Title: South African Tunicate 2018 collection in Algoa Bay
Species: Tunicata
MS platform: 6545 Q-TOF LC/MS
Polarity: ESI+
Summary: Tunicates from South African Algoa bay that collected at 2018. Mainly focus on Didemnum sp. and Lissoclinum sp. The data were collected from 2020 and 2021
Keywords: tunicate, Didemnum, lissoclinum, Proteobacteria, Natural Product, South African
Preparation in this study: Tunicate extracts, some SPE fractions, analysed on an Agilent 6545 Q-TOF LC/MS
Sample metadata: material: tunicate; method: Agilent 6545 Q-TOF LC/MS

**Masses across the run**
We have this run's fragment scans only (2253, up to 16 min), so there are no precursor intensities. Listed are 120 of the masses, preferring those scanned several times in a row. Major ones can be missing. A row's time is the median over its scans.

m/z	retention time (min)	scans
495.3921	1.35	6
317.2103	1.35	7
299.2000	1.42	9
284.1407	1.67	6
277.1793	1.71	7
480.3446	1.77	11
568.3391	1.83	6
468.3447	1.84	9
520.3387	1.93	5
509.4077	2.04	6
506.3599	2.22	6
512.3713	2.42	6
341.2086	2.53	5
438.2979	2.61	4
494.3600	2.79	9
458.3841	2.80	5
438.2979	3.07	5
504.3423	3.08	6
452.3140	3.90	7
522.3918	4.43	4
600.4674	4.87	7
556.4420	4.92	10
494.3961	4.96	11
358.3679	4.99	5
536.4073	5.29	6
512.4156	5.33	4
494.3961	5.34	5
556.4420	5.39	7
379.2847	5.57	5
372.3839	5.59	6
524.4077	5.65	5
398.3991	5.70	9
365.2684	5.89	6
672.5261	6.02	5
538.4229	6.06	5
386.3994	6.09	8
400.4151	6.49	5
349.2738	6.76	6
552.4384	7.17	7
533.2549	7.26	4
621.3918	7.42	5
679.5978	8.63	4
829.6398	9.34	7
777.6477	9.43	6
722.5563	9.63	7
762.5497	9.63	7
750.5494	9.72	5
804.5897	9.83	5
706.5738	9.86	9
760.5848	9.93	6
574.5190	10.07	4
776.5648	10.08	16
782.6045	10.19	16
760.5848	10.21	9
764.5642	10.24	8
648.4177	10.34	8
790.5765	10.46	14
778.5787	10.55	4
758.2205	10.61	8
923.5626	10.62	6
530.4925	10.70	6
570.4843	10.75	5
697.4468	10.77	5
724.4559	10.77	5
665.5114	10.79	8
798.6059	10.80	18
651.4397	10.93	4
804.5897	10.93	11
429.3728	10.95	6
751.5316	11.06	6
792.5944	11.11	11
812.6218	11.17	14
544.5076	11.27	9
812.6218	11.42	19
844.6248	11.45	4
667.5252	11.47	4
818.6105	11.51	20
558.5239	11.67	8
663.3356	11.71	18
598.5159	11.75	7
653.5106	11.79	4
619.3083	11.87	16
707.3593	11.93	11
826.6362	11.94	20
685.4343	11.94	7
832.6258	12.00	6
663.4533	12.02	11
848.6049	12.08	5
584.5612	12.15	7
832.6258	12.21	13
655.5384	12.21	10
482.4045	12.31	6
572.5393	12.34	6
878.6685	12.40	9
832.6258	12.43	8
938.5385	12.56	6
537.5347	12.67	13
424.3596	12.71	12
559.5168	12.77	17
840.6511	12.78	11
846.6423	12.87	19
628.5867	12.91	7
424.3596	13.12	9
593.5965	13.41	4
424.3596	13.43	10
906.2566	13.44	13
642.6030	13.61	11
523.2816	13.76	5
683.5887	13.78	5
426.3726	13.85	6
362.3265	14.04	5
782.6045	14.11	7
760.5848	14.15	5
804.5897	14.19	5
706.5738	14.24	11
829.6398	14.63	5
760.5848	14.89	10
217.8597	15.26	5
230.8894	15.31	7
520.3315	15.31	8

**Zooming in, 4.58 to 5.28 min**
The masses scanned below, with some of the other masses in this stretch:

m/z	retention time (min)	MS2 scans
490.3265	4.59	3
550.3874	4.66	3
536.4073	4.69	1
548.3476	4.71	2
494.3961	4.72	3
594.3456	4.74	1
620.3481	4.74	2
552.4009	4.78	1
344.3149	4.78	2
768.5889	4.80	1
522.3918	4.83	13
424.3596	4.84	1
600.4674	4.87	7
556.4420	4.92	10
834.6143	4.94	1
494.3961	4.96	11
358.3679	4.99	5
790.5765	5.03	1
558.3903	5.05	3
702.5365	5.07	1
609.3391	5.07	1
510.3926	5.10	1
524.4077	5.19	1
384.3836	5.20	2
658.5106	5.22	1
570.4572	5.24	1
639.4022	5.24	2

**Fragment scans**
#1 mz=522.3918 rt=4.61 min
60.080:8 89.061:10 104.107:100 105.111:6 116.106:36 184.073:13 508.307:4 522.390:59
Likely the lipid LPC O-19:1 (C27H56NO6P, [M+H]+).
Peaks:
- 60.080 = C3H10N+
- 104.107 = C5H14NO+
- 116.106 = C6H14NO+
- 184.073 = C5H15NO4P+
- 522.390 = C27H57NO6P+ precursor

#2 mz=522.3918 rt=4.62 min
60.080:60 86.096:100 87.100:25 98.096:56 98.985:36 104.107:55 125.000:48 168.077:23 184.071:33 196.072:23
Likely the lipid LPC O-19:1 (C27H56NO6P, [M+H]+).
Peaks:
- 60.080 = C3H10N+
- 86.096 = C5H12N+
- 98.096 = C6H12N+
- 98.985 = H4O4P+
- 104.107 = C5H14NO+
- 125.000 = C2H6O4P+
- 168.077 = C9H12O3+•
- 196.072 = C6H15NO4P+

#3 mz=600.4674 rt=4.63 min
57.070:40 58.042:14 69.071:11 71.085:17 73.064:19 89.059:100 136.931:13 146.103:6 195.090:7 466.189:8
[M+NH4]+ of C30H62O10; a weak lead is Polidocanol, CCCCCCCCCCCCOCCOCCOCCOCCOCCOCCOCCOCCOCCO or something close to it. Class: Organooxygen compounds.
Peaks:
- 57.070 = C4H9+
- 71.085 = C5H11+
- 73.064 = C4H9O+
- 89.059 = C4H9O2+

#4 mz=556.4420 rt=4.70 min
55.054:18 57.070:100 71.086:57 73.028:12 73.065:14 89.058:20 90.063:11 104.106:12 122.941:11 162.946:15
[M+NH4]+ of C28H58O9; a weak lead is Octaethylene glycol monododecyl ether, CCCCCCCCCCCCOCCOCCOCCOCCOCCOCCOCCOCCO or something close to it. Class: Organooxygen compounds.
Peaks:
- 55.054 = C4H7+
- 57.070 = C4H9+
- 71.086 = C5H11+
- 73.028 = C3H5O2+
- 73.065 = C4H9O+

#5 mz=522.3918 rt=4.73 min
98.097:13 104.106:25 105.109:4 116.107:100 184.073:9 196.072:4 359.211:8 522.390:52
Ion C27H57NO6P+, likely [M+H]+ of C27H56NO6P; structure open. Class: Glycerophospholipids.
Peaks:
- 98.097 = C6H12N+
- 104.106 = C5H14NO+
- 116.107 = C6H14NO+
- 184.073 = C5H15NO4P+
- 196.072 = C6H15NO4P+
- 522.390 = C27H57NO6P+ precursor

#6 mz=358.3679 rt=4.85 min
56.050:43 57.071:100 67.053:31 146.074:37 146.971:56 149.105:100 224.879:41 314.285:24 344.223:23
Best ion formula, uncertain: C22H48NO2+. Much of the strong signal is not assigned to this ion.

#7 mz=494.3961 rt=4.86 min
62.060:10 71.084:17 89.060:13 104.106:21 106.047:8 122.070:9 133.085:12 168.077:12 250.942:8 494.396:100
Best ion formula, uncertain: C26H57NO5P+. A better scan would help confirm this.

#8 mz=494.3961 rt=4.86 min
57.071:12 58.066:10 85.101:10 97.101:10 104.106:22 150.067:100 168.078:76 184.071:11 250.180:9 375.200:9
Best ion formula, uncertain: C26H57NO5P+.
Peaks:
- 58.066 = C3H8N+
- 85.101 = C6H13+
- 97.101 = C7H13+
- 104.106 = C5H14NO+
- 168.078 = C5H15NO3P+
- 250.180 = C15H24NO2+

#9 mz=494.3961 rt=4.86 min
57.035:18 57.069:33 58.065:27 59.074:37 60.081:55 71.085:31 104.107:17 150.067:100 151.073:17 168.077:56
Best ion formula, uncertain: C26H57NO5P+.
Peaks:
- 57.069 = C4H9+
- 58.065 = C3H8N+
- 60.081 = C3H10N+
- 71.085 = C5H11+
- 104.107 = C5H14NO+
- 168.077 = C5H15NO3P+
Structure candidates for C26H57NO5P [M]+, most likely first:
- CCCCCCCCCCCCCCCCCCOCC(O)COP(=O)(O)CC[N+](C)(C)C, p=8%
- CCCCCCCCCCCCCCCCOCC(COP(=O)(O)CC[N+](C)(C)C)OCC (in silico), p=5%
- something else, p=87%

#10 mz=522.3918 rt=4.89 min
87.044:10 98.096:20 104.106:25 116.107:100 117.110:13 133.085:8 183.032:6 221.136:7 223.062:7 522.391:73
Likely the lipid LPC O-19:1 (C27H56NO6P, [M+H]+).
Peaks:
- 87.044 = C4H7O2+
- 98.096 = C6H12N+
- 116.107 = C6H14NO+
- 522.391 = C27H57NO6P+ precursor

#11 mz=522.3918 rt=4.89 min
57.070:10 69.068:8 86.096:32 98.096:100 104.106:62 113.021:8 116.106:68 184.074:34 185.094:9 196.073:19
Ion C27H57NO6P+, likely [M+H]+ of C27H56NO6P; structure open. Class: Glycerophospholipids.
Peaks:
- 57.070 = C4H9+
- 86.096 = C5H12N+
- 98.096 = C6H12N+
- 104.106 = C5H14NO+
- 116.106 = C6H14NO+
- 184.074 = C5H15NO4P+
- 185.094 = C6H18O4P+
- 196.073 = C6H15NO4P+

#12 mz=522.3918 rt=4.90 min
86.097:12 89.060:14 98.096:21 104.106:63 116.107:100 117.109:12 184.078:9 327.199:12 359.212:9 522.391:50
Ion C27H57NO6P+, likely [M+H]+ of C27H56NO6P; structure open. Class: Glycerophospholipids.
Peaks:
- 86.097 = C5H12N+
- 98.096 = C6H12N+
- 104.106 = C5H14NO+
- 116.107 = C6H14NO+
- 522.391 = C27H57NO6P+ precursor

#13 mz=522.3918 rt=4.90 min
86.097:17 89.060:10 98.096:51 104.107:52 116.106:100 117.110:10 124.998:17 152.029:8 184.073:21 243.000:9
Ion C27H57NO6P+, likely [M+H]+ of C27H56NO6P; structure open. Class: Glycerophospholipids.
Peaks:
- 98.096 = C6H12N+
- 104.107 = C5H14NO+
- 116.106 = C6H14NO+
- 184.073 = C5H15NO4P+

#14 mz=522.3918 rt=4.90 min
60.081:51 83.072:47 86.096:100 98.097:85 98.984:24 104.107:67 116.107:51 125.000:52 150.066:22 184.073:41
Likely the lipid LPC O-19:1 (C27H56NO6P, [M+H]+).
Peaks:
- 60.081 = C3H10N+
- 86.096 = C5H12N+
- 98.097 = C6H12N+
- 98.984 = H4O4P+
- 104.107 = C5H14NO+
- 116.107 = C6H14NO+
- 125.000 = C2H6O4P+
- 150.066 = C9H10O2+•
- 184.073 = C5H15NO4P+

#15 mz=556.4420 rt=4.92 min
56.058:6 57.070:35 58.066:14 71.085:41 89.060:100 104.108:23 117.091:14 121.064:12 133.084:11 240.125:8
[M+NH4]+ of C28H58O9; a weak lead is Octaethylene glycol monododecyl ether, CCCCCCCCCCCCOCCOCCOCCOCCOCCOCCOCCOCCO or something close to it. Class: Organooxygen compounds. A better scan would help confirm this.
Peaks:
- 57.070 = C4H9+
- 71.085 = C5H11+
- 89.060 = C4H9O2+
- 117.091 = C6H13O2+
- 121.064 = C8H9O+

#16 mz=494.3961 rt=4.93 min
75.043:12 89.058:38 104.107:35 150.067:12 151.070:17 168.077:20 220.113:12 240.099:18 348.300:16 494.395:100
Best ion formula, uncertain: C26H57NO5P+. A better scan would help confirm this.
Peaks:
- 75.043 = C3H7O2+
- 104.107 = C5H14NO+
- 168.077 = C5H15NO3P+
- 240.099 = C8H19NO5P+
- 494.395 = C26H57NO5P+ precursor

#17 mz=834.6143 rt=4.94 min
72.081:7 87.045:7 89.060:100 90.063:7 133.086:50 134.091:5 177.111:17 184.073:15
Ion C41H88NO15+, likely [M+NH4]+ of C41H84O15; structure open. Class: Organooxygen compounds.
Peaks:
- 87.045 = C4H7O2+
- 89.060 = C4H9O2+
- 133.086 = C6H13O3+
- 177.111 = C8H17O4+
Structure candidates for C41H84O15 [M+NH4]+, most likely first:
- CCCCCCCCCCCCCOCCOCCOCCOCCOCCOCCOCCOCCOCCOCCOCCOCCOCCOCCO, p=37%
- CC(C)CCCCCCCCCCOCCOCCOCCOCCOCCOCCOCCOCCOCCOCCOCCOCCOCCOCCO, p=5%
- something else, p=58%

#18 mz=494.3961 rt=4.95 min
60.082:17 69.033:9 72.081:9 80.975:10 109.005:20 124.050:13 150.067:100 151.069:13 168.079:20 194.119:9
Best ion formula, uncertain: C26H57NO5P+.
Peaks:
- 69.033 = C4H5O+
- 72.081 = C4H10N+
- 109.005 = C2H6O3P+
- 168.079 = C5H15NO3P+
Structure candidates for C26H57NO5P [M]+, most likely first:
- CCCCCCCCCCCCCCCCCCOCC(O)COP(=O)(O)CC[N+](C)(C)C, p=8%
- CCCCCCCCCCCCCCCCOCC(COP(=O)(O)CC[N+](C)(C)C)OCC (in silico), p=5%
- something else, p=87%

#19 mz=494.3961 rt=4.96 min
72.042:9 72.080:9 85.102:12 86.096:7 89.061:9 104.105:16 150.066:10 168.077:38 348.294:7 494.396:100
Best ion formula, uncertain: C26H57NO5P+.
Peaks:
- 72.080 = C4H10N+
- 85.102 = C6H13+
- 86.096 = C5H12N+
- 150.066 = C9H10O2+•
- 168.077 = C5H15NO3P+
- 494.396 = C26H57NO5P+ precursor
Structure candidates, most likely first:
- CCCCCCCCCCCCCCCCOCC(CCP(=O)([O-])OCC[N+](C)(C)C)OC as [M+H]+, p=14%
- CCCCCCCCCCCCCCCCOC(C)(C)C(O)COP(O)OCC[N+](C)(C)C as [M]+, p=6%
- something else, p=80%

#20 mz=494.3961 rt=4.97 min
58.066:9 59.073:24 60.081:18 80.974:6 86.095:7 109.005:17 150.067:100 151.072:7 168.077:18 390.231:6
Best ion formula, uncertain: C26H57NO5P+.
Peaks:
- 60.081 = C3H10N+
- 80.974 = H2O3P+
- 109.005 = C2H6O3P+
- 168.077 = C5H15NO3P+
Structure candidates for C26H57NO5P [M]+, most likely first:
- CCCCCCCCCCCCCCCCCCOCC(O)COP(=O)(O)CC[N+](C)(C)C, p=8%
- CCCCCCCCCCCCCCCCOCC(COP(=O)(O)CC[N+](C)(C)C)OCC (in silico), p=5%
- something else, p=87%

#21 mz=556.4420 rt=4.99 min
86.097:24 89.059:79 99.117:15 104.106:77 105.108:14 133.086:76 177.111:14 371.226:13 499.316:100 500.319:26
Best ion formula, uncertain: C28H62NO9+. Class: Organooxygen compounds.
Peaks:
- 89.059 = C4H9O2+
- 99.117 = C7H15+
- 133.086 = C6H13O3+
- 177.111 = C8H17O4+
- 371.226 = C16H35O9+

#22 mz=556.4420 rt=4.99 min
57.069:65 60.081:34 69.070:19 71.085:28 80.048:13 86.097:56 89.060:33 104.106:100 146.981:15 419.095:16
Best ion formula, uncertain: C28H62NO9+.
Peaks:
- 57.069 = C4H9+
- 69.070 = C5H9+
- 71.085 = C5H11+
- 89.060 = C4H9O2+

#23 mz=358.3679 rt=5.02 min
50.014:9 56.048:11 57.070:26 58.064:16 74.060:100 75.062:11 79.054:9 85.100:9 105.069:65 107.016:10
Best ion formula, uncertain: C22H48NO2+.
Peaks:
- 57.070 = C4H9+
- 58.064 = C3H8N+
- 74.060 = C3H8NO+
- 79.054 = C6H7+
- 85.100 = C6H13+
Structure candidates for C22H44O2 [M+NH4]+, most likely first:
- behenic-acid, CCCCCCCCCCCCCCCCCCCCCC(=O)O, p=10%
- something else, p=90%

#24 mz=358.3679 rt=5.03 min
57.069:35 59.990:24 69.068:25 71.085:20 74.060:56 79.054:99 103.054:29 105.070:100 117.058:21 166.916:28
Composition C22H48NO2+; not identified further.

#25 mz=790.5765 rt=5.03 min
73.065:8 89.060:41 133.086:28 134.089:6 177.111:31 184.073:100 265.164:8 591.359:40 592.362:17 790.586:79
[M+H]+ of PC O-38:7, C46H80NO7P (rule-based lipid annotation).
Peaks:
- 73.065 = C4H9O+
- 184.073 = C5H15NO4P+

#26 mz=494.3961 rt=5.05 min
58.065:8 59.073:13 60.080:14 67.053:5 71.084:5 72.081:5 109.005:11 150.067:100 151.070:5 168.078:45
Best ion formula, uncertain: C26H57NO5P+.
Peaks:
- 58.065 = C3H8N+
- 60.080 = C3H10N+
- 71.084 = C5H11+
- 72.081 = C4H10N+
- 109.005 = C2H6O3P+
- 168.078 = C5H15NO3P+
Structure candidates for C26H57NO5P [M]+, most likely first:
- CCCCCCCCCCCCCCCCCCOCC(O)COP(=O)(O)CC[N+](C)(C)C, p=8%
- CCCCCCCCCCCCCCCCOCC(COP(=O)(O)CC[N+](C)(C)C)OCC (in silico), p=5%
- something else, p=87%

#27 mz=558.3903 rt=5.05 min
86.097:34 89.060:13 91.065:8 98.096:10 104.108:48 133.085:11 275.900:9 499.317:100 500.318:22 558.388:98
Likely the lipid LPC O-20:1 (C28H58NO6P, [M+Na]+). A better scan would help confirm this.
Peaks:
- 86.097 = C5H12N+
- 98.096 = C6H12N+
- 499.317 = C25H49NaO6P+ (C3H9N lost)
- 558.388 = C28H58NNaO6P+ precursor

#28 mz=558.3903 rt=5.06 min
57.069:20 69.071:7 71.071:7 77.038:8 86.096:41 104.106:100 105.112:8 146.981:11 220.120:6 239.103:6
Ion C28H58NNaO6P+, likely [M+Na]+ of C28H58NO6P; structure open. Class: Glycerophospholipids.
Peaks:
- 57.069 = C4H9+
- 77.038 = C6H5+
- 86.096 = C5H12N+
- 104.106 = C5H14NO+
- 146.981 = C2H5NaO4P+

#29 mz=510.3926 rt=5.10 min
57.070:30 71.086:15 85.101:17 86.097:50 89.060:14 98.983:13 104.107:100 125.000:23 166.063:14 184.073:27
Tentative: LPC O-18:0 (C26H56NO6P, [M+H]+). Belongs to ether lysophosphatidylcholine.
Peaks:
- 57.070 = C4H9+
- 71.086 = C5H11+
- 85.101 = C6H13+
- 86.097 = C5H12N+
- 104.107 = C5H14NO+
- 125.000 = C2H6O4P+
- 184.073 = C5H15NO4P+

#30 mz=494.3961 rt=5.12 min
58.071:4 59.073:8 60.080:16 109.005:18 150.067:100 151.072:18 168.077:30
Best ion formula, uncertain: C26H57NO5P+.
Peaks:
- 60.080 = C3H10N+
- 109.005 = C2H6O3P+
- 168.077 = C5H15NO3P+
Structure candidates for C26H57NO5P [M]+, most likely first:
- CCCCCCCCCCCCCCCCCCOCC(O)COP(=O)(O)CC[N+](C)(C)C, p=8%
- CCCCCCCCCCCCCCCCOCC(COP(=O)(O)CC[N+](C)(C)C)OCC (in silico), p=5%
- something else, p=87%

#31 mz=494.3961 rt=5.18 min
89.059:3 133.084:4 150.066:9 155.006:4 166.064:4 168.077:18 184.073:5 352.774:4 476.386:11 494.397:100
Best ion formula, uncertain: C26H57NO5P+. A better scan would help confirm this.

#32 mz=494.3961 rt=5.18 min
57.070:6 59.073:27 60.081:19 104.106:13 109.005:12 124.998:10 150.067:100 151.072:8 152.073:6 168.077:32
Best ion formula, uncertain: C26H57NO5P+.
Peaks:
- 57.070 = C4H9+
- 60.081 = C3H10N+
- 104.106 = C5H14NO+
- 109.005 = C2H6O3P+
- 168.077 = C5H15NO3P+
Structure candidates for C26H57NO5P [M]+, most likely first:
- CCCCCCCCCCCCCCCCCCOCC(O)COP(=O)(O)CC[N+](C)(C)C, p=8%
- CCCCCCCCCCCCCCCCOCC(COP(=O)(O)CC[N+](C)(C)C)OCC (in silico), p=5%
- something else, p=87%

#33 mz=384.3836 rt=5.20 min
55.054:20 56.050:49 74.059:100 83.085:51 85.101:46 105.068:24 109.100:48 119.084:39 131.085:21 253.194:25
Composition C24H50NO2+; not identified further.
Peaks:
- 55.054 = C4H7+
- 83.085 = C6H11+
- 85.101 = C6H13+
- 109.100 = C8H13+

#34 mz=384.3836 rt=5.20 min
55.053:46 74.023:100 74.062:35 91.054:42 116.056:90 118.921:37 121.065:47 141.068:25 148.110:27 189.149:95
Best ion formula, uncertain: C24H50NO2+. Much of the strong signal is not assigned to this ion.

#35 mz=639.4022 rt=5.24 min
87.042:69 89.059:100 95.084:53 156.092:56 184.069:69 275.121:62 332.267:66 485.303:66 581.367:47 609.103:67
Fragments with one fitting formula: 95.084 C7H11+, 89.059 C4H9O2+. Commonly read as 89.059 (polyethylene glycol unit), though other structures fit. No formula scored well. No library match.

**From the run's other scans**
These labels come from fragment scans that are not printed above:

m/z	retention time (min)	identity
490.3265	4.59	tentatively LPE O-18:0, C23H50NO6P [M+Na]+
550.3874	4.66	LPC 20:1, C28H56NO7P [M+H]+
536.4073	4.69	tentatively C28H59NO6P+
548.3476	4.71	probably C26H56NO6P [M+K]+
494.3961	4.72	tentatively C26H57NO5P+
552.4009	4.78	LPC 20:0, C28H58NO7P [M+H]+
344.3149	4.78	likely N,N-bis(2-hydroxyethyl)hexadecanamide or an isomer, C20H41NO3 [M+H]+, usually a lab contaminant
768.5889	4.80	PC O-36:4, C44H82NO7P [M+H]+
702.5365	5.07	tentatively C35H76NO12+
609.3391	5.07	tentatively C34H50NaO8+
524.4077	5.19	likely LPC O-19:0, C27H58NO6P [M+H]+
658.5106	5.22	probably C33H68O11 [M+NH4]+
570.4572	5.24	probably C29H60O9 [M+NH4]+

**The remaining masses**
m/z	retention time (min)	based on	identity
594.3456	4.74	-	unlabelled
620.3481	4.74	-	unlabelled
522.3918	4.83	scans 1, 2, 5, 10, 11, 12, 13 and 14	likely LPC O-19:1, C27H56NO6P [M+H]+
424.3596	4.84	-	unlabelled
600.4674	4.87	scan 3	tentatively Polidocanol or an isomer, C30H62O10 [M+NH4]+, usually a lab contaminant
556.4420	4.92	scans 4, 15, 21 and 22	tentatively Octaethylene glycol monododecyl ether or an isomer, C28H58O9 [M+NH4]+, usually a lab contaminant
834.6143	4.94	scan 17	probably C41H84O15 [M+NH4]+
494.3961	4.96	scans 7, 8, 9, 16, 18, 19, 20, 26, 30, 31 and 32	tentatively C26H57NO5P+
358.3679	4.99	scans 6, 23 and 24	tentatively C22H48NO2+ (the spectrum may be mixed)
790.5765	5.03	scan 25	PC O-38:7, C46H80NO7P [M+H]+
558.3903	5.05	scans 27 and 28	likely LPC O-20:1, C28H58NO6P [M+Na]+
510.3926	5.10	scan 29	tentatively LPC O-18:0 or an isomer, C26H56NO6P [M+H]+
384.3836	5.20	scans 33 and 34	C24H50NO2+
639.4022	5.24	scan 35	unlabelled